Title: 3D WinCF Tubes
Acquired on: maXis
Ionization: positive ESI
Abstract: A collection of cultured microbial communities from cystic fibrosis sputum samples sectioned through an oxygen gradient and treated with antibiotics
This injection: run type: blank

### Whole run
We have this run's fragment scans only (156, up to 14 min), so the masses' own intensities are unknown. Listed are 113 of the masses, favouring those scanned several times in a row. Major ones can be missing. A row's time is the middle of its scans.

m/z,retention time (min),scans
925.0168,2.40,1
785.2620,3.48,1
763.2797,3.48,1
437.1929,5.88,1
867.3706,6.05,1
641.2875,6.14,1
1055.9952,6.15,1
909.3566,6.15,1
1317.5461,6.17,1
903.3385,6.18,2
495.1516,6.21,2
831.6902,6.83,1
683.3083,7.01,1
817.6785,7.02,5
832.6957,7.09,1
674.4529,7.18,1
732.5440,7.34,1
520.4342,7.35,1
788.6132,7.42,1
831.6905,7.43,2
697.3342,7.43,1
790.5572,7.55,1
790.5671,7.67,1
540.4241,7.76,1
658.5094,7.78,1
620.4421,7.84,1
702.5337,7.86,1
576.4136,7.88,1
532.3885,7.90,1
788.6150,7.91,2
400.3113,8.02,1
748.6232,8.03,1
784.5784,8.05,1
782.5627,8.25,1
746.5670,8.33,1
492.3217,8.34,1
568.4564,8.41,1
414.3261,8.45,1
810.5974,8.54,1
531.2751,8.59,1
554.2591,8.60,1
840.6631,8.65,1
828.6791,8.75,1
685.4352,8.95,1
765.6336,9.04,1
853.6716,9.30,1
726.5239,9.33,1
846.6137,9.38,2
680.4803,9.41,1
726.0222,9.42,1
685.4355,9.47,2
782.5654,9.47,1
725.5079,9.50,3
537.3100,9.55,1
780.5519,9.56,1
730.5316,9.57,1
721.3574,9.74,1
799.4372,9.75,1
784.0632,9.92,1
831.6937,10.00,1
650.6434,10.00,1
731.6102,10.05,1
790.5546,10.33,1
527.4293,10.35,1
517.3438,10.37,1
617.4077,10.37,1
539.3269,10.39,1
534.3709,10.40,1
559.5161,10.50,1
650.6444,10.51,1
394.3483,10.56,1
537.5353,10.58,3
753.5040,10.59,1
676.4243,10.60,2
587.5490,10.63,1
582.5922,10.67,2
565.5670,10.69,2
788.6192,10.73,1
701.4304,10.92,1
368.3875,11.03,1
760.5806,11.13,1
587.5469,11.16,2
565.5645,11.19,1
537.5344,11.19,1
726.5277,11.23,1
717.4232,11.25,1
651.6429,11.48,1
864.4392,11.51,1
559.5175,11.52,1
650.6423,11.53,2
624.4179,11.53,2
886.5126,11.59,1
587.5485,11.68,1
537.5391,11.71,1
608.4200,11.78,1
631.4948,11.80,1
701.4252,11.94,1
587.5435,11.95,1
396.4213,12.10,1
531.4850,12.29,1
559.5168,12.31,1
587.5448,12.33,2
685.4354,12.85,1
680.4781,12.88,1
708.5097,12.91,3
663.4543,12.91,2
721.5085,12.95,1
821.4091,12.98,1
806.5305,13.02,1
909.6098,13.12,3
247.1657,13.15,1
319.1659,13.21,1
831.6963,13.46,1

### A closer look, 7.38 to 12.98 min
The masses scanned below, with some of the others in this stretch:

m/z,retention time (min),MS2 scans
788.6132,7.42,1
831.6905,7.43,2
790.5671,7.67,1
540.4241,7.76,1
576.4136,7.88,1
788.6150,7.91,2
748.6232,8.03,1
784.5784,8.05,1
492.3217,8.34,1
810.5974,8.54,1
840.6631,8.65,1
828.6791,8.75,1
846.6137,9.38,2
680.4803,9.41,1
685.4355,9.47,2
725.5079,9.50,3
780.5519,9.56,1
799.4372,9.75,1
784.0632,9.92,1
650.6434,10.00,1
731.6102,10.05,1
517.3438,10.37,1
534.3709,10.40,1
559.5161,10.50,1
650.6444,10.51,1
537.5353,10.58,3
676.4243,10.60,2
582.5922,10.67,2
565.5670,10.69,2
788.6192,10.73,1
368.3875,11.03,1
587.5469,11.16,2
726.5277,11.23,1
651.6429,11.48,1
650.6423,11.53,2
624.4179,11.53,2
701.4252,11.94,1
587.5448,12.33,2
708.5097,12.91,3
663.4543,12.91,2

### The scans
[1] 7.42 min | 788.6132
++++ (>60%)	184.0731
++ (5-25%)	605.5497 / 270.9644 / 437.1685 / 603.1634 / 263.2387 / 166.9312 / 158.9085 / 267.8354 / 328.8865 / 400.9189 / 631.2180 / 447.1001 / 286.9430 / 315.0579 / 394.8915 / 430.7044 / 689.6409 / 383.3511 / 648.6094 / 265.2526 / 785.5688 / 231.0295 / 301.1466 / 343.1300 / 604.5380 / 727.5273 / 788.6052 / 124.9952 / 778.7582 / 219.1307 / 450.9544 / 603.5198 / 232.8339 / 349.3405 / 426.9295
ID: Fragments are those of a phosphatidylcholine. Mass fits PC 36:1, C44H86NO8P, as [M+H]+. Only the total of carbons and double bonds is known.
Fragment ions: 265.2526 = C18H33O+ | 383.3511 = C24H47O3+ | 605.5497 = C39H73O4+ | 788.6052 = precursor

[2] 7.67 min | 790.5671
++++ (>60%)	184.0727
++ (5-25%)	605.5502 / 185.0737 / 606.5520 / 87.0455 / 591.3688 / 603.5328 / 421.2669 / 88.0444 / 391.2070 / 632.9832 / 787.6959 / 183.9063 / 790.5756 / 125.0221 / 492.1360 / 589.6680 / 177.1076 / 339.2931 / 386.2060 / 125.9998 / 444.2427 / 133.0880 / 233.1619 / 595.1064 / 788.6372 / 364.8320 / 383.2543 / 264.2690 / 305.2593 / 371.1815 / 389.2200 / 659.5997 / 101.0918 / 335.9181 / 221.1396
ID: A weak lead: PC O-38:6;O, C46H82NO8P, [M+H-H2O]+. This scan alone may not settle the call. (p = 0.61).
Fragment ions: 125.0221 = C6H5O3+ | 264.2690 = C18H34N+ | 386.2060 = C19H33NO5P+ | 389.2200 = C23H34O3P+ | 603.5328 = C39H71O4+ | 605.5502 = C39H73O4+ | 659.5997 = C43H79O4+ | 790.5756 = precursor

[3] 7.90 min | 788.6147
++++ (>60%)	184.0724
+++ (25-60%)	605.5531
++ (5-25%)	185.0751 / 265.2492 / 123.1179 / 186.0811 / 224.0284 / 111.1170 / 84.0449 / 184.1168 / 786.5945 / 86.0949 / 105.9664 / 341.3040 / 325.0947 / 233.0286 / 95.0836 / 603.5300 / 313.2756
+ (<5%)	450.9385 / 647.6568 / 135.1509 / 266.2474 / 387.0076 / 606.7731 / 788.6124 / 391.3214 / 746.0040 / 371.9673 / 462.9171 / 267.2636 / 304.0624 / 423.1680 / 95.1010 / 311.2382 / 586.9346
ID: Fragments are those of a phosphatidylcholine. Mass fits PC 36:1, C44H86NO8P, as [M+H]+.
Fragment ions: 84.0449 = C4H6NO+ | 86.0949 = C5H12N+ | 111.1170 = C8H15+ | 266.2474 = C17H32NO+ | 311.2382 = C22H31O+ | 341.3040 = C21H41O3+ | 391.3214 = C25H43O3+ | 603.5300 = C39H71O4+ | 605.5531 = C39H73O4+ | 788.6124 = precursor

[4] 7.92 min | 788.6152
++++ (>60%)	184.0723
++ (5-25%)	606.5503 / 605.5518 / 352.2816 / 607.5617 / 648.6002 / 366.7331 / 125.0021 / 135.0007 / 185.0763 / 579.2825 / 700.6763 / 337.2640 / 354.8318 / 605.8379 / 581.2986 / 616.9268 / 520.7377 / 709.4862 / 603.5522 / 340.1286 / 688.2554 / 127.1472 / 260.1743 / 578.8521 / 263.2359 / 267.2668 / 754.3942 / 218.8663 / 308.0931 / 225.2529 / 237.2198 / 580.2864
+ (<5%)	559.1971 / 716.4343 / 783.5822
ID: Lipid: PC 36:1 (C44H86NO8P, [M+H]+).
Fragment ions: 127.1472 = C9H19+ | 237.2198 = C16H29O+ | 263.2359 = C18H31O+ | 267.2668 = C18H35O+ | 340.1286 = C16H23NO5P+ | 352.2816 = C21H38NO3+ | 605.5518 = C39H73O4+ | 607.5617 = C39H75O4+ | 648.6002 = C38H83NO4P+

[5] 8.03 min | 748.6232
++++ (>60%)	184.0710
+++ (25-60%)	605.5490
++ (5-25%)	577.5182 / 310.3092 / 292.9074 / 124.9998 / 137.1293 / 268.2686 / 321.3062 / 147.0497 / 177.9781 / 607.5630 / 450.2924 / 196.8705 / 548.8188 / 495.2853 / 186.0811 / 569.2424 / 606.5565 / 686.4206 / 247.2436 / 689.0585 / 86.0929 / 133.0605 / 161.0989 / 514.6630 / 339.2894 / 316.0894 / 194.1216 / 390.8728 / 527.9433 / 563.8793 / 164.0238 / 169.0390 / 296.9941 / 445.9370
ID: ether phosphatidylcholine; PC O-34:0; C42H86NO7P; [M+H]+.
Fragment ions: 124.9998 = C2H6O4P+ | 310.3092 = C20H40NO+ | 339.2894 = C21H39O3+ | 450.2924 = C22H45NO6P+ | 605.5490 = C39H73O4+ | 606.5565 = C35H77NO4P+ | 607.5630 = C39H75O4+

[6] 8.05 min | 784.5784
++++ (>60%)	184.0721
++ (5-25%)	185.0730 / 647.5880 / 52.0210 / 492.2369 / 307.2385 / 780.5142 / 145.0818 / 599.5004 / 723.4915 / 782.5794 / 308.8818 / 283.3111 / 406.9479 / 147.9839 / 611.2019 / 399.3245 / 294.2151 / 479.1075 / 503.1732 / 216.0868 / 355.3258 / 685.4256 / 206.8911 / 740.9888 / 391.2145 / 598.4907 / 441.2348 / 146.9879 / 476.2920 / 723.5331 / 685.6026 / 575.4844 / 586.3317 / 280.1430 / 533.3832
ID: A weak lead: PC 36:3, C44H82NO8P, [M+H]+. This scan alone may not settle the call. (p = 0.65).
Fragment ions: 216.0868 = C9H14NO5+ | 399.3245 = C27H43O2+ | 598.4907 = C35H69NO4P+ | 599.5004 = C39H67O4+ | 723.5331 = C42H76O7P+ loss of C2H7NO

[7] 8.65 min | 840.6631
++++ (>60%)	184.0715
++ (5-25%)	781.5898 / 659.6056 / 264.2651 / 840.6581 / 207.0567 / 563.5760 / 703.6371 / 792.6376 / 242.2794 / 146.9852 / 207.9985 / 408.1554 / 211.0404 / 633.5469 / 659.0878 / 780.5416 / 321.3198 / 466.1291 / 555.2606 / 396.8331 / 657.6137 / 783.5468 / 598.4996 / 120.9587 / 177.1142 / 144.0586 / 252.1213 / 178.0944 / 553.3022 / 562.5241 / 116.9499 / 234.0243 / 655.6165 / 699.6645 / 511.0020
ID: A weak lead: PC O-40:5, C48H88NO7P, [M+NH4]+. What was isolated is the M+1 isotope of that ion. (p = 0.62)

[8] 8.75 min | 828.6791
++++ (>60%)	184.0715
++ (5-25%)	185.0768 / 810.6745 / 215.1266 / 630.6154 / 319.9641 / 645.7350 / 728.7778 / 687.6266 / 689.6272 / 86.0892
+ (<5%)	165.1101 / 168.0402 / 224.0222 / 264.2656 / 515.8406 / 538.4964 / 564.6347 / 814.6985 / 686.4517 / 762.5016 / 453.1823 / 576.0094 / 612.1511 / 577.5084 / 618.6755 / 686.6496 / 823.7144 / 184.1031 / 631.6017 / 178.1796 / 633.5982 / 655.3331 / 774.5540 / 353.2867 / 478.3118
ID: Lipid: PC O-40:2 (C48H94NO7P, [M+H]+).
Fragment ions: 165.1101 = C7H17O4+ | 168.0402 = C4H11NO4P+ | 215.1266 = C11H19O4+ | 264.2656 = C18H34N+ | 630.6154 = C42H80NO2+ | 687.6266 = C45H83O4+ | 810.6745 = C48H93NO6P+ loss of H2O

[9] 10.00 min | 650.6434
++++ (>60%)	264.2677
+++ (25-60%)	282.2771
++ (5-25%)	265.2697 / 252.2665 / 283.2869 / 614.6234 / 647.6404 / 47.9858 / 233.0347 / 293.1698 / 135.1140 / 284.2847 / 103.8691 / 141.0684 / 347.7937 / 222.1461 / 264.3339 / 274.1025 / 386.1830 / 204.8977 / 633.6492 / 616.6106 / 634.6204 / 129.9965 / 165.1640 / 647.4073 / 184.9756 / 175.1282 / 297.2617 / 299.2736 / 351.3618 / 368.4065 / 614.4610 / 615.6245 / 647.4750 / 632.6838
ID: Lipid: Cer 18:1;O2/24:0 (C42H83NO3, [M+H]+).
Fragment ions: 165.1640 = C12H21+ | 252.2665 = C17H34N+ | 264.2677 = C18H34N+ | 282.2771 = C18H36NO+ | 299.2736 = C22H35+ | 351.3618 = C24H47O+ | 614.6234 = C42H80NO+ loss of 2 H2O

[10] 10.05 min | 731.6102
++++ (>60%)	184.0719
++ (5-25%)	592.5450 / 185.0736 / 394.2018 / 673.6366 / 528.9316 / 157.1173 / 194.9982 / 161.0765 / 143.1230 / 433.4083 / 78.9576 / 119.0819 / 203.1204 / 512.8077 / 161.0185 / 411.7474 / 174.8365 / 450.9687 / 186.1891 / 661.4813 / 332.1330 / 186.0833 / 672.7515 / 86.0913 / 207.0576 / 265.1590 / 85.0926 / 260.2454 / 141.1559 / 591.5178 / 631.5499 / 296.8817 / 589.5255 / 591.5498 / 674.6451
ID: Composition C41H84N2O6P+; not identified further. This scan alone may not settle the call. (p = 0.96).
Fragment ions: 78.9576 = O3P+ | 119.0819 = C4H11N2O2+ | 265.1590 = C19H21O+ | 591.5178 = C33H72N2O4P+ | 631.5499 = C36H76N2O4P+

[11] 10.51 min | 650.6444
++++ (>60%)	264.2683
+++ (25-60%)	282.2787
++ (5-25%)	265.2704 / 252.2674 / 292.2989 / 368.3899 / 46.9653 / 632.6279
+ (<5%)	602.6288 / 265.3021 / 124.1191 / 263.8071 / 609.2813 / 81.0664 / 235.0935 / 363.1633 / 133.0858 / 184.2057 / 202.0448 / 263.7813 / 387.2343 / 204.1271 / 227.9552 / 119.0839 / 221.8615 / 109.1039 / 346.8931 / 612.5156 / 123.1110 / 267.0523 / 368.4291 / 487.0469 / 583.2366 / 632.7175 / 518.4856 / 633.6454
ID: Level 3: Cer 18:1;O2/24:0 | C42H83NO3 | [M+H]+.
Fragment ions: 252.2674 = C17H34N+ | 264.2683 = C18H34N+ | 282.2787 = C18H36NO+ | 292.2989 = C20H38N+ | 368.3899 = C24H50NO+ | 632.6279 = C42H82NO2+ loss of H2O

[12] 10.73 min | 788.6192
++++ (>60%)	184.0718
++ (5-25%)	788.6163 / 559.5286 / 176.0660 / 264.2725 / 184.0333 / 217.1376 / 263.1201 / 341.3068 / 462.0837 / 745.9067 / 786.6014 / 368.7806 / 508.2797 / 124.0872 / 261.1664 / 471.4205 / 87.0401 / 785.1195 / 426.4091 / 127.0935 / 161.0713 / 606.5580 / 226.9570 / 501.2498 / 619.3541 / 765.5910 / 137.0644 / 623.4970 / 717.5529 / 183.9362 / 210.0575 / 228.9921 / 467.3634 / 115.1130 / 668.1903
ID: Level 3: PC 36:1 | C44H86NO8P | [M+H]+.
Fragment ions: 426.4091 = C30H52N+ | 467.3634 = C28H52O3P+ | 559.5286 = C34H71O5+ | 717.5529 = C44H78O5P+ | 788.6163 = precursor

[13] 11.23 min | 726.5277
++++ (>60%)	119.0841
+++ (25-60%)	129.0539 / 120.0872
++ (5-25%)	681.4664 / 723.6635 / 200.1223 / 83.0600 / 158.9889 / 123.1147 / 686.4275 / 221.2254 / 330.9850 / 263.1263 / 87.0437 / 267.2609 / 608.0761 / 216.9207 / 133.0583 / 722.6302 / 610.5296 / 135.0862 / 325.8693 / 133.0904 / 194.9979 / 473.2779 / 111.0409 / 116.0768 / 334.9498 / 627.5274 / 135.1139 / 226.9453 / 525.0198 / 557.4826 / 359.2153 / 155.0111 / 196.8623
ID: Neutral losses: C2H7N to 681.4664. By mass alone: 87.0437 C4H7O2+, 83.0600 C4H7N2+. No formula scored well. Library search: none.

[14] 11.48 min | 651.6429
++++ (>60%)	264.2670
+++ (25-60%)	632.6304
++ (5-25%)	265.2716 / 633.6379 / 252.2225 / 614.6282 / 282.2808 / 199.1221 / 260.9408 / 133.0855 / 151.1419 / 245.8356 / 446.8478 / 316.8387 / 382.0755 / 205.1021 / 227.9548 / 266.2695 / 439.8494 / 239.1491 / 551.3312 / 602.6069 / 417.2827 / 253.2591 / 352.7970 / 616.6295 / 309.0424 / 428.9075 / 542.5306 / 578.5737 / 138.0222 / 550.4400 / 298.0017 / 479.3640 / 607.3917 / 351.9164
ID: Best ion formula, uncertain: C42H84NO3+. What was isolated is the M+1 isotope of that ion.

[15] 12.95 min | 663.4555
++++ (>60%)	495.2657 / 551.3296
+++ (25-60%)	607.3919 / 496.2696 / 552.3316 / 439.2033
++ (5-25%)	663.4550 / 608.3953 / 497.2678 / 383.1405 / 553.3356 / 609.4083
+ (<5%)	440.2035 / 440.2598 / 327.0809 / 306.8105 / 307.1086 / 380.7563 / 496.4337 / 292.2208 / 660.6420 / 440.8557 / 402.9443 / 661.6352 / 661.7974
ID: [M+H]+ of Tris(2,4-di-tert-butylphenyl)phosphate (C42H63O4P); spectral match. CC(C)(C)c1ccc(OP(=O)(Oc2ccc(C(C)(C)C)cc2C(C)(C)C)Oc2ccc(C(C)(C)C)cc2C(C)(C)C)c(C(C)(C)C)c1.
Fragment ions: 383.1405 = C22H24O4P+ | 439.2033 = C26H32O4P+ | 495.2657 = C30H40O4P+ | 551.3296 = C34H48O4P+ | 607.3919 = C38H56O4P+ loss of C4H8 | 663.4550 = precursor

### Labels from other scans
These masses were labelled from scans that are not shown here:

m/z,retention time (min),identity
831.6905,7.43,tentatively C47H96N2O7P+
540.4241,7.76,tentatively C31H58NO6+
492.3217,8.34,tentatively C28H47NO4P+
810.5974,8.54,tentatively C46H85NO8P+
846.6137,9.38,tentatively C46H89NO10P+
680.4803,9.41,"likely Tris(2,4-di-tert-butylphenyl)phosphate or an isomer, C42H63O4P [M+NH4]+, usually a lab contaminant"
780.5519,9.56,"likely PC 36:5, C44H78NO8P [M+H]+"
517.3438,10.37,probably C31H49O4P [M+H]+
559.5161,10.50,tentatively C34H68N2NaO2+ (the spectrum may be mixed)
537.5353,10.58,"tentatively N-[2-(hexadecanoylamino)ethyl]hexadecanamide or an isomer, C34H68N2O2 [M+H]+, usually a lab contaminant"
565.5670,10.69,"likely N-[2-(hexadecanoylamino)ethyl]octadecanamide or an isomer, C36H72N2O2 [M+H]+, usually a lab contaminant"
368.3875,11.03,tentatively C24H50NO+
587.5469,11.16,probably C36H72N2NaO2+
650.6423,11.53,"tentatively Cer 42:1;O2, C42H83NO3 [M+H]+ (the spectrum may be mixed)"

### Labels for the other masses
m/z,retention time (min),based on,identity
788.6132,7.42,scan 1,"PC 36:1, C44H86NO8P [M+H]+"
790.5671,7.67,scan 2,"tentatively PC O-38:6;O, C46H82NO8P [M+H-H2O]+"
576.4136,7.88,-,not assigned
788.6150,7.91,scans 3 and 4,"PC 36:1, C44H86NO8P [M+H]+"
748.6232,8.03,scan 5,"PC O-34:0, C42H86NO7P [M+H]+"
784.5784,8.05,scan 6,"tentatively PC 36:3, C44H82NO8P [M+H]+"
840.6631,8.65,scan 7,perhaps an isotope peak of C48H92N2O7P+
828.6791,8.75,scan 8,"PC O-40:2, C48H94NO7P [M+H]+"
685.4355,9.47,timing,"probably [M+Na]+ of the molecule that gives 680.4803 (likely Tris(2,4-di-tert-butylphenyl)phosphate or an isomer), usually a lab contaminant"
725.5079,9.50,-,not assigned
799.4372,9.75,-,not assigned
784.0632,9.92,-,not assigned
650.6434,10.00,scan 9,"Cer 18:1;O2/24:0, C42H83NO3 [M+H]+"
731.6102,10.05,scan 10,probably C41H84N2O6P+
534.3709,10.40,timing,probably [M+NH4]+ of the molecule that gives 517.3438 (C31H49O4P)
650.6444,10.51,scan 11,"Cer 18:1;O2/24:0, C42H83NO3 [M+H]+"
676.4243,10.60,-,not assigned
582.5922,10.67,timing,"probably [M+NH4]+ of the molecule that gives 565.5670 (likely N-[2-(hexadecanoylamino)ethyl]octadecanamide or an isomer), usually a lab contaminant"
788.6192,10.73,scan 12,"PC 36:1, C44H86NO8P [M+H]+"
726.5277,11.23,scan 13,not assigned
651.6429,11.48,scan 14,perhaps an isotope peak of C42H84NO3+
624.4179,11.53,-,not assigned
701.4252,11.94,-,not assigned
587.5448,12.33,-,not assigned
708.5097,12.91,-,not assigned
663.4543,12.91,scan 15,"putatively Tris(2,4-di-tert-butylphenyl)phosphate, C42H63O4P [M+H]+, usually a lab contaminant"

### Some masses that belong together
- At 9.41 min, 2 masses probably come from one molecule, likely Tris(2,4-di-tert-butylphenyl)phosphate or an isomer (C42H63O4P), usually a lab contaminant: 680.4803 [M+NH4]+ and 685.4355 [M+Na]+.
- At 10.37 min, 2 masses probably come from one molecule, C31H49O4P: 517.3438 [M+H]+ and 534.3709 [M+NH4]+.
- At 10.69 min, 2 masses probably come from one molecule, likely N-[2-(hexadecanoylamino)ethyl]octadecanamide or an isomer (C36H72N2O2), usually a lab contaminant: 565.5670 [M+H]+ and 582.5922 [M+NH4]+.